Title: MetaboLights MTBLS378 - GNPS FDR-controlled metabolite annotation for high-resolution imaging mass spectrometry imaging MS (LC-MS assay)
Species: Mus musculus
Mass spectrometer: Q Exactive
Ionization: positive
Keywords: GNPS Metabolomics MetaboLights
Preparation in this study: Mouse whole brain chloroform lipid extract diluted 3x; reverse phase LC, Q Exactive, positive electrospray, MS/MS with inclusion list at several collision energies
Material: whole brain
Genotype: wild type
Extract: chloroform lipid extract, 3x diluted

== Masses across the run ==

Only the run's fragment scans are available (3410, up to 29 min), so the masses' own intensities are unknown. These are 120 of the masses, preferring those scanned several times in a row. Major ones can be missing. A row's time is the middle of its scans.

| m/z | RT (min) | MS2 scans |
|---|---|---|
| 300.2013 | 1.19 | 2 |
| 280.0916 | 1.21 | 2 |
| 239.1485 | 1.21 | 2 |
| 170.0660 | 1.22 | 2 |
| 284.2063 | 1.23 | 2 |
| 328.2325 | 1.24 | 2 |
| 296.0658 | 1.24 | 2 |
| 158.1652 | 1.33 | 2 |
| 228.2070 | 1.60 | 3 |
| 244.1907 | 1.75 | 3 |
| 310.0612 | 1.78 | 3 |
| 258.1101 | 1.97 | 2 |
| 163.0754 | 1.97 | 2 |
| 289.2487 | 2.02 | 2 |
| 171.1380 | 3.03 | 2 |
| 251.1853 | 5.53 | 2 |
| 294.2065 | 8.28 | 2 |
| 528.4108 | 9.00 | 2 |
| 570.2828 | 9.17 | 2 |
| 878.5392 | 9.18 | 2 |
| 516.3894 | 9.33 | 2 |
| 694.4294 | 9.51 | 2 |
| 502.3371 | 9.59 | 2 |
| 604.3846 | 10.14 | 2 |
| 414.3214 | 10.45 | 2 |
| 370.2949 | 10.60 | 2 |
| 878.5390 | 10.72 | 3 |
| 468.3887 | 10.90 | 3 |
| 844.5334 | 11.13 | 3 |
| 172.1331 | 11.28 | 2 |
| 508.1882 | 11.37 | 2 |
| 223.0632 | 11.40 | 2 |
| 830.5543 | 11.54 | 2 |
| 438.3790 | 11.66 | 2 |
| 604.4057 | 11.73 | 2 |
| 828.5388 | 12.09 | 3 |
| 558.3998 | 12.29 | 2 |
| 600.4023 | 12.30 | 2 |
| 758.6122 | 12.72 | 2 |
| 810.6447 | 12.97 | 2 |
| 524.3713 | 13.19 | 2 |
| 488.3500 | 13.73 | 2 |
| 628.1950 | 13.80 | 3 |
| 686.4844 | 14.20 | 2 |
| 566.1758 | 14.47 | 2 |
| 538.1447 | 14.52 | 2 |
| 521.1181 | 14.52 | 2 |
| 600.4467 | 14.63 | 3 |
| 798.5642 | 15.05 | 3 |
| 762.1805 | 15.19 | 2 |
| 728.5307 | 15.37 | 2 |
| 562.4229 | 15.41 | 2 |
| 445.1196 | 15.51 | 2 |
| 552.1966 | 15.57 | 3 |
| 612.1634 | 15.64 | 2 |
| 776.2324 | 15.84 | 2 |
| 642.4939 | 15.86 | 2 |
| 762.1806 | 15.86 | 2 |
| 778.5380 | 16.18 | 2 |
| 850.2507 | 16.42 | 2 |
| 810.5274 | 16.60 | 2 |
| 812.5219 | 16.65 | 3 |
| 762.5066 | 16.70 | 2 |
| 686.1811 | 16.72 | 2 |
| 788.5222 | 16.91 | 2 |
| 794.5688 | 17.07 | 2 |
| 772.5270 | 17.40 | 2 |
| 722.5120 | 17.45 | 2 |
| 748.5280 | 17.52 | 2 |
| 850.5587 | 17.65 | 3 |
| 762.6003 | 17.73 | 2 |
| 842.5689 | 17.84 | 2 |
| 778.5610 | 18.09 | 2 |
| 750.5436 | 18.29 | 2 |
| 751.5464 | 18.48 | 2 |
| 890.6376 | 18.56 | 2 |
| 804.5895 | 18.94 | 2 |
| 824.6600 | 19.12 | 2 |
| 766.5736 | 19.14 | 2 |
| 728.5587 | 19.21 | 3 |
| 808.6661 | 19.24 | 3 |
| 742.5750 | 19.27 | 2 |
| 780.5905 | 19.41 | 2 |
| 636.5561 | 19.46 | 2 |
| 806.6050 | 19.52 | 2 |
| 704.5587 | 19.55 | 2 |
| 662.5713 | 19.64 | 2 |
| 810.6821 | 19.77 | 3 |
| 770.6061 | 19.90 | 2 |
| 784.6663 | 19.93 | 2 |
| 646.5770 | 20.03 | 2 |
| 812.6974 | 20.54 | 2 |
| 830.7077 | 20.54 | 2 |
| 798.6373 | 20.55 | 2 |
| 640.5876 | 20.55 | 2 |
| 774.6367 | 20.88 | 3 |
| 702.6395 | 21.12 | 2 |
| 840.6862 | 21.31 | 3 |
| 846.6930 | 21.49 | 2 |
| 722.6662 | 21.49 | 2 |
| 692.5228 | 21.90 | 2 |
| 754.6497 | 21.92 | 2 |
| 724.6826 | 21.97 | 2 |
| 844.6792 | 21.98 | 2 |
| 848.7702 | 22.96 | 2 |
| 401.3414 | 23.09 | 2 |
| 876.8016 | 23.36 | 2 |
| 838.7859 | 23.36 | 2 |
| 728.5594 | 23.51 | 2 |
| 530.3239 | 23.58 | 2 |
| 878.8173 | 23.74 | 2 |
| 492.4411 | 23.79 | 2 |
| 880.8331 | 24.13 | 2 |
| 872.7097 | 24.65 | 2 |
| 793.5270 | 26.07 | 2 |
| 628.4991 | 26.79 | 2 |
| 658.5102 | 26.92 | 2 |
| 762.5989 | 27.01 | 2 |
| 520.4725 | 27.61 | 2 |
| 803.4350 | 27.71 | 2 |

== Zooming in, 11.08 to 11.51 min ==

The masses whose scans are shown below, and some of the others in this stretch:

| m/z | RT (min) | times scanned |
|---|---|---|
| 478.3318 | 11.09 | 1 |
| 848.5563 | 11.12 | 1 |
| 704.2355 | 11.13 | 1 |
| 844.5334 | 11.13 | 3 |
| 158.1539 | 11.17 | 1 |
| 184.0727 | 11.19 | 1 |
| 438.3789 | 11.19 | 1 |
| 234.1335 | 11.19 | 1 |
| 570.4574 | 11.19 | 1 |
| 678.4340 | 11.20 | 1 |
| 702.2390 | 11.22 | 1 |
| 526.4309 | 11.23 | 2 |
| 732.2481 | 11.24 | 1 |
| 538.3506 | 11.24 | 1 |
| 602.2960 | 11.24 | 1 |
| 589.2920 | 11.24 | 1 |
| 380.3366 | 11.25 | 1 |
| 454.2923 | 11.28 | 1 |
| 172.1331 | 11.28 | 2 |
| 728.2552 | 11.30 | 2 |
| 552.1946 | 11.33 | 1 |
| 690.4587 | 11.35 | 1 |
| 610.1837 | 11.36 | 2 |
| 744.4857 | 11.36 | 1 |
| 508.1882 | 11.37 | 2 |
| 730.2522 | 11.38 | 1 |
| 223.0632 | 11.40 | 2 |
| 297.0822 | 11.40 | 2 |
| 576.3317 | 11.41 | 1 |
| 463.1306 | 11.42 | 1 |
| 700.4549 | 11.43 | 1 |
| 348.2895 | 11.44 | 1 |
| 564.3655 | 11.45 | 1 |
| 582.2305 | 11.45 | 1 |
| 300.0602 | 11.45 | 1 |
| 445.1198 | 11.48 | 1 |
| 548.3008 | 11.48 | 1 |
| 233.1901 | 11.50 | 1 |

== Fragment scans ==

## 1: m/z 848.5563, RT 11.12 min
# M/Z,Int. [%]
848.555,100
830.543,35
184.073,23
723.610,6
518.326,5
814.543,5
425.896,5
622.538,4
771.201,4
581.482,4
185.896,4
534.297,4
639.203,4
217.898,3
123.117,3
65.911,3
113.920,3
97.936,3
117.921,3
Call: Precursor loses H2O to 830.543. Fragments with one fitting formula: 123.117 C9H15+.

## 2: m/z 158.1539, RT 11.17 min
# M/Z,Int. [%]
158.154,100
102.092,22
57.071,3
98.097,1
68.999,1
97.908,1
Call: Ion C9H20NO+, likely [M+H]+ of C9H19NO; structure open. Estimated probability 0.93.
Peaks:
  m/z 57.071 C4H9+ (loss of C5H11NO)
  m/z 98.097 C6H12N+ (loss of C3H8O)
  m/z 102.092 C5H12NO+ (loss of C4H8)
  m/z 158.154 C9H20NO+ precursor

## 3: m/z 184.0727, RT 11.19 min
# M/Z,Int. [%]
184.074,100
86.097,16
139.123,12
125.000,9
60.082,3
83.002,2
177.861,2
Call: Ion formula C5H15NO4P+; adduct and structure open. Estimated probability 1.00. Class: Organic phosphoric acids and derivatives.
Peaks:
  m/z 60.082 C3H10N+ (loss of C2H5O4P)
  m/z 86.097 C5H12N+ (loss of H3PO4)
  m/z 125.000 C2H6O4P+ (loss of C3H9N)
  m/z 184.074 C5H15NO4P+ precursor

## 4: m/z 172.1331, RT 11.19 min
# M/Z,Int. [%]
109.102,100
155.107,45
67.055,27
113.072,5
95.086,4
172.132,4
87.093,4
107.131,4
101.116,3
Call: Ion formula C9H18NO2+; adduct and structure open. Estimated probability 1.00. Class: Lactones.
Peaks:
  m/z 67.055 C5H7+ (loss of C4H11NO2)
  m/z 95.086 C7H11+ (loss of C2H7NO2)
  m/z 109.102 C8H13+ (loss of CH5NO2)
  m/z 155.107 C9H15O2+ (loss of NH3)
  m/z 172.132 C9H18NO2+ precursor

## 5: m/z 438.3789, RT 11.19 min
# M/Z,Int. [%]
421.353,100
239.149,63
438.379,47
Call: Ion C23H52NO6+, likely [M+NH4]+ of C23H48O6; structure open. This scan alone may not settle the call. Estimated probability 0.88.
Chance of each structure for C23H48O6 [M+NH4]+:
  29% 2-[2-[2-[2-(2-tridecoxyethoxy)ethoxy]ethoxy]ethoxy]ethanol, CCCCCCCCCCCCCOCCOCCOCCOCCOCCO
  71% none of these
Peaks:
  m/z 239.149 C10H23O6+ (loss of C13H29N)
  m/z 421.353 C23H49O6+ (loss of NH3)
  m/z 438.379 C23H52NO6+ precursor

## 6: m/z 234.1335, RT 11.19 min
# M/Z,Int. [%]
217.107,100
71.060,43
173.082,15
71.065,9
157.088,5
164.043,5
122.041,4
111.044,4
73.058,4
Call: Ion formula C10H20NO5+; adduct and structure open. Estimated probability 1.00.
Chance of each structure for C10H16O5 [M+NH4]+:
  7% Lactone G (AA-DEG), O=C1CCCCC(=O)OCCOCCO1
  4% CC1OC2OC(C)C3OC(C)OC3C2O1
  4% 6-(2-ethenoxyethoxy)-6-oxohexanoic acid, C=COCCOC(=O)CCCCC(=O)O
  3% CC1OCC(C2CC3OC(C)OC3O2)O1
  82% none of these
Peaks:
  m/z 111.044 C6H7O2+
  m/z 173.082 C8H13O4+ (loss of C2H7NO)
  m/z 217.107 C10H17O5+ (loss of NH3)

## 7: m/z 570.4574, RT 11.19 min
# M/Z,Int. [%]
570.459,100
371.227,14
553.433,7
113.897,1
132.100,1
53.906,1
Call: Ion C29H64NO9+, likely [M+NH4]+ of C29H60O9; structure open. This scan alone may not settle the call. Estimated probability 0.89.
Chance of each structure for C29H60O9 [M+NH4]+:
  19% CCCCCCCCCCCC(C)OCCOCCOCCOCCOCCOCCOCCOCCO
  5% CCCCCCCCCCCCCOCCOCCOCCOCCOCCOCCOCCOCCO
  76% none of these
Peaks:
  m/z 371.227 C16H35O9+ (loss of C13H29N)
  m/z 553.433 C29H61O9+ (loss of NH3)
  m/z 570.459 C29H64NO9+ precursor

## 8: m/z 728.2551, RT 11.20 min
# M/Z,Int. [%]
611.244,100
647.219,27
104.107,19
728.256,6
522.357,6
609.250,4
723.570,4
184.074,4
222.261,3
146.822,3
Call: Fragments with one fitting formula: 104.107 C5H14NO+. Candidate ion formulas, none certain: C29H46NO20+ 0.12.

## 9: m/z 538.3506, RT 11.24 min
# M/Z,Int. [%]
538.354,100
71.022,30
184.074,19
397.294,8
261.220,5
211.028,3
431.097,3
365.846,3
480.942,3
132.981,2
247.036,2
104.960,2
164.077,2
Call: Ion C26H53NO8P+, likely [M+H]+ of C26H52NO8P; structure open.

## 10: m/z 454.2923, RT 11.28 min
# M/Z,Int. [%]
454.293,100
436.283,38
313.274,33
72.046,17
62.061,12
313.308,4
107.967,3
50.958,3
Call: Lipid: LPE 16:0 (C21H44NO7P, [M+H]+).
Peaks:
  m/z 62.061 C2H8NO+
  m/z 313.274 C19H37O3+ (loss of C2H8NO4P)
  m/z 313.308 C20H41O2+ (loss of CH4NO5P)
  m/z 436.283 C21H43NO6P+ (loss of H2O)
  m/z 454.293 C21H45NO7P+ precursor

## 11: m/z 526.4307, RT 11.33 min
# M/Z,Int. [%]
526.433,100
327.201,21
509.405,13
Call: Ion C27H60NO8+, likely [M+NH4]+ of C27H56O8; structure open. Estimated probability 0.86. Class: Organooxygen compounds. This scan alone may not settle the call.
Peaks:
  m/z 327.201 C14H31O8+ (loss of C13H29N)
  m/z 509.405 C27H57O8+ (loss of NH3)
  m/z 526.433 C27H60NO8+ precursor

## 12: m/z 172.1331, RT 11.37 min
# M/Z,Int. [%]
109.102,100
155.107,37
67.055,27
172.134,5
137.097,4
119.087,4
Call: Ion formula C9H18NO2+; adduct and structure open. Estimated probability 1.00.
Peaks:
  m/z 67.055 C5H7+ (loss of C4H11NO2)
  m/z 109.102 C8H13+ (loss of CH5NO2)
  m/z 137.097 C9H13O+ (loss of H2O + NH3)
  m/z 155.107 C9H15O2+ (loss of NH3)
  m/z 172.134 C9H18NO2+ precursor

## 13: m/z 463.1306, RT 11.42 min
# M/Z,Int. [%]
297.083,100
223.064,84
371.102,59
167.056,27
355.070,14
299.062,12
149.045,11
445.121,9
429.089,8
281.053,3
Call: Reads as siloxane background ion. Estimated probability 0.93.

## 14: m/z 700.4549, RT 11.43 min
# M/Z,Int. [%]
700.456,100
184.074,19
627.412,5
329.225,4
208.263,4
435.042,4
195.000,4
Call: Ion C37H67NO9P+, likely [M+H]+ of C37H66NO9P; structure open. Estimated probability 0.74.
Peaks:
  m/z 184.074 C5H15NO4P+
  m/z 700.456 C37H67NO9P+ precursor

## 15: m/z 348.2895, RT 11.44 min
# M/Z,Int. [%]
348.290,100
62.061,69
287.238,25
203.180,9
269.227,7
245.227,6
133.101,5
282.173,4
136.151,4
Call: [M+H]+ of NAE 20:4, C22H37NO2; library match, given at the level the spectrum supports.
Peaks:
  m/z 62.061 C2H8NO+
  m/z 203.180 C15H23+ (loss of C7H15NO2)
  m/z 245.227 C18H29+ (loss of C4H9NO2)
  m/z 269.227 C20H29+
  m/z 287.238 C20H31O+ (loss of C2H7NO)
  m/z 348.290 C22H38NO2+ precursor

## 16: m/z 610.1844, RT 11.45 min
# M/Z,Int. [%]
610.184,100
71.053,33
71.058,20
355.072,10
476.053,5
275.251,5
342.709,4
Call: Reads as siloxane background ion. This scan alone may not settle the call. Estimated probability 0.93.

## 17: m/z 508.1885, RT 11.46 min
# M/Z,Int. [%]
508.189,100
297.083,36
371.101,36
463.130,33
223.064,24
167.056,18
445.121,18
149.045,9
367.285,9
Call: Reads as siloxane background ion. This scan alone may not settle the call. Estimated probability 0.93.

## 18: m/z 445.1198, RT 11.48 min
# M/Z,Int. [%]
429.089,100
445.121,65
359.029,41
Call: Ion formula probably C23H20F3N2O2S+. Another ion of the same compound would help confirm this. Estimated probability 0.86.
Peaks:
  m/z 429.089 C22H16F3N2O2S+ (loss of CH4)
  m/z 445.121 C23H20F3N2O2S+ precursor

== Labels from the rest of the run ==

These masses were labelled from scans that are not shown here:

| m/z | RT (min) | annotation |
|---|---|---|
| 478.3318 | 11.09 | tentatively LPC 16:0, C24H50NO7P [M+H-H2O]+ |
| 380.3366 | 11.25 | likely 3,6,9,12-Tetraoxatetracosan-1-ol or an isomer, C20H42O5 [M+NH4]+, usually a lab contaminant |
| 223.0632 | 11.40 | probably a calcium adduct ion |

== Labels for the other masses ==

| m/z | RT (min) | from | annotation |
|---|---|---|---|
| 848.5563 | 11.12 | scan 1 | unknown |
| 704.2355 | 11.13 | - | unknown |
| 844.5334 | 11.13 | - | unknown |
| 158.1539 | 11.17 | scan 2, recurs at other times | probably C9H19NO [M+H]+ (perhaps background, or a peak's tail) |
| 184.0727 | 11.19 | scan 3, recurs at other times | C5H15NO4P+ (perhaps background, or a peak's tail) |
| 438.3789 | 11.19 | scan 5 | probably C23H48O6 [M+NH4]+ |
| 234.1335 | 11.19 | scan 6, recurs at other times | C10H20NO5+ (perhaps background, or a peak's tail) |
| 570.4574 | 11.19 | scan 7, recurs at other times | probably C29H60O9 [M+NH4]+ (perhaps background, or a peak's tail) |
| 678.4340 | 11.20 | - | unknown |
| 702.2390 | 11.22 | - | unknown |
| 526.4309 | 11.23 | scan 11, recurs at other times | probably C27H56O8 [M+NH4]+ (perhaps background, or a peak's tail) |
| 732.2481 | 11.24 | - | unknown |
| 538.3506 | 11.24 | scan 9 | probably C26H52NO8P [M+H]+ |
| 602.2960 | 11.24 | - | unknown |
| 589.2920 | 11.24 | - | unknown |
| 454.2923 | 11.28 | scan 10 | LPE 16:0, C21H44NO7P [M+H]+ |
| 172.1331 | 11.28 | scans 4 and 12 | C9H18NO2+ |
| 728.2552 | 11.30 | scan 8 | unknown |
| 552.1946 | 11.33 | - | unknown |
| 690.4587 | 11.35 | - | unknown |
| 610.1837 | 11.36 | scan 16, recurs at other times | probably a siloxane background ion (perhaps background, or a peak's tail) |
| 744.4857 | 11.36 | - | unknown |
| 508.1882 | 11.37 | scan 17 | probably a siloxane background ion |
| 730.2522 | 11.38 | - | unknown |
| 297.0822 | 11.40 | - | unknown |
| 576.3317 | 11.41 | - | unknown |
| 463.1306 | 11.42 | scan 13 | probably a siloxane background ion |
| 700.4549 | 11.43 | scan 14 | probably C37H66NO9P [M+H]+ |
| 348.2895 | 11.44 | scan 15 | putatively NAE 20:4, C22H37NO2 [M+H]+ |
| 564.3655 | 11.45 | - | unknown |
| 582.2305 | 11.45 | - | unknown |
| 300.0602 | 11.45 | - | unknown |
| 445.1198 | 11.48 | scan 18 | tentatively C23H20F3N2O2S+ |
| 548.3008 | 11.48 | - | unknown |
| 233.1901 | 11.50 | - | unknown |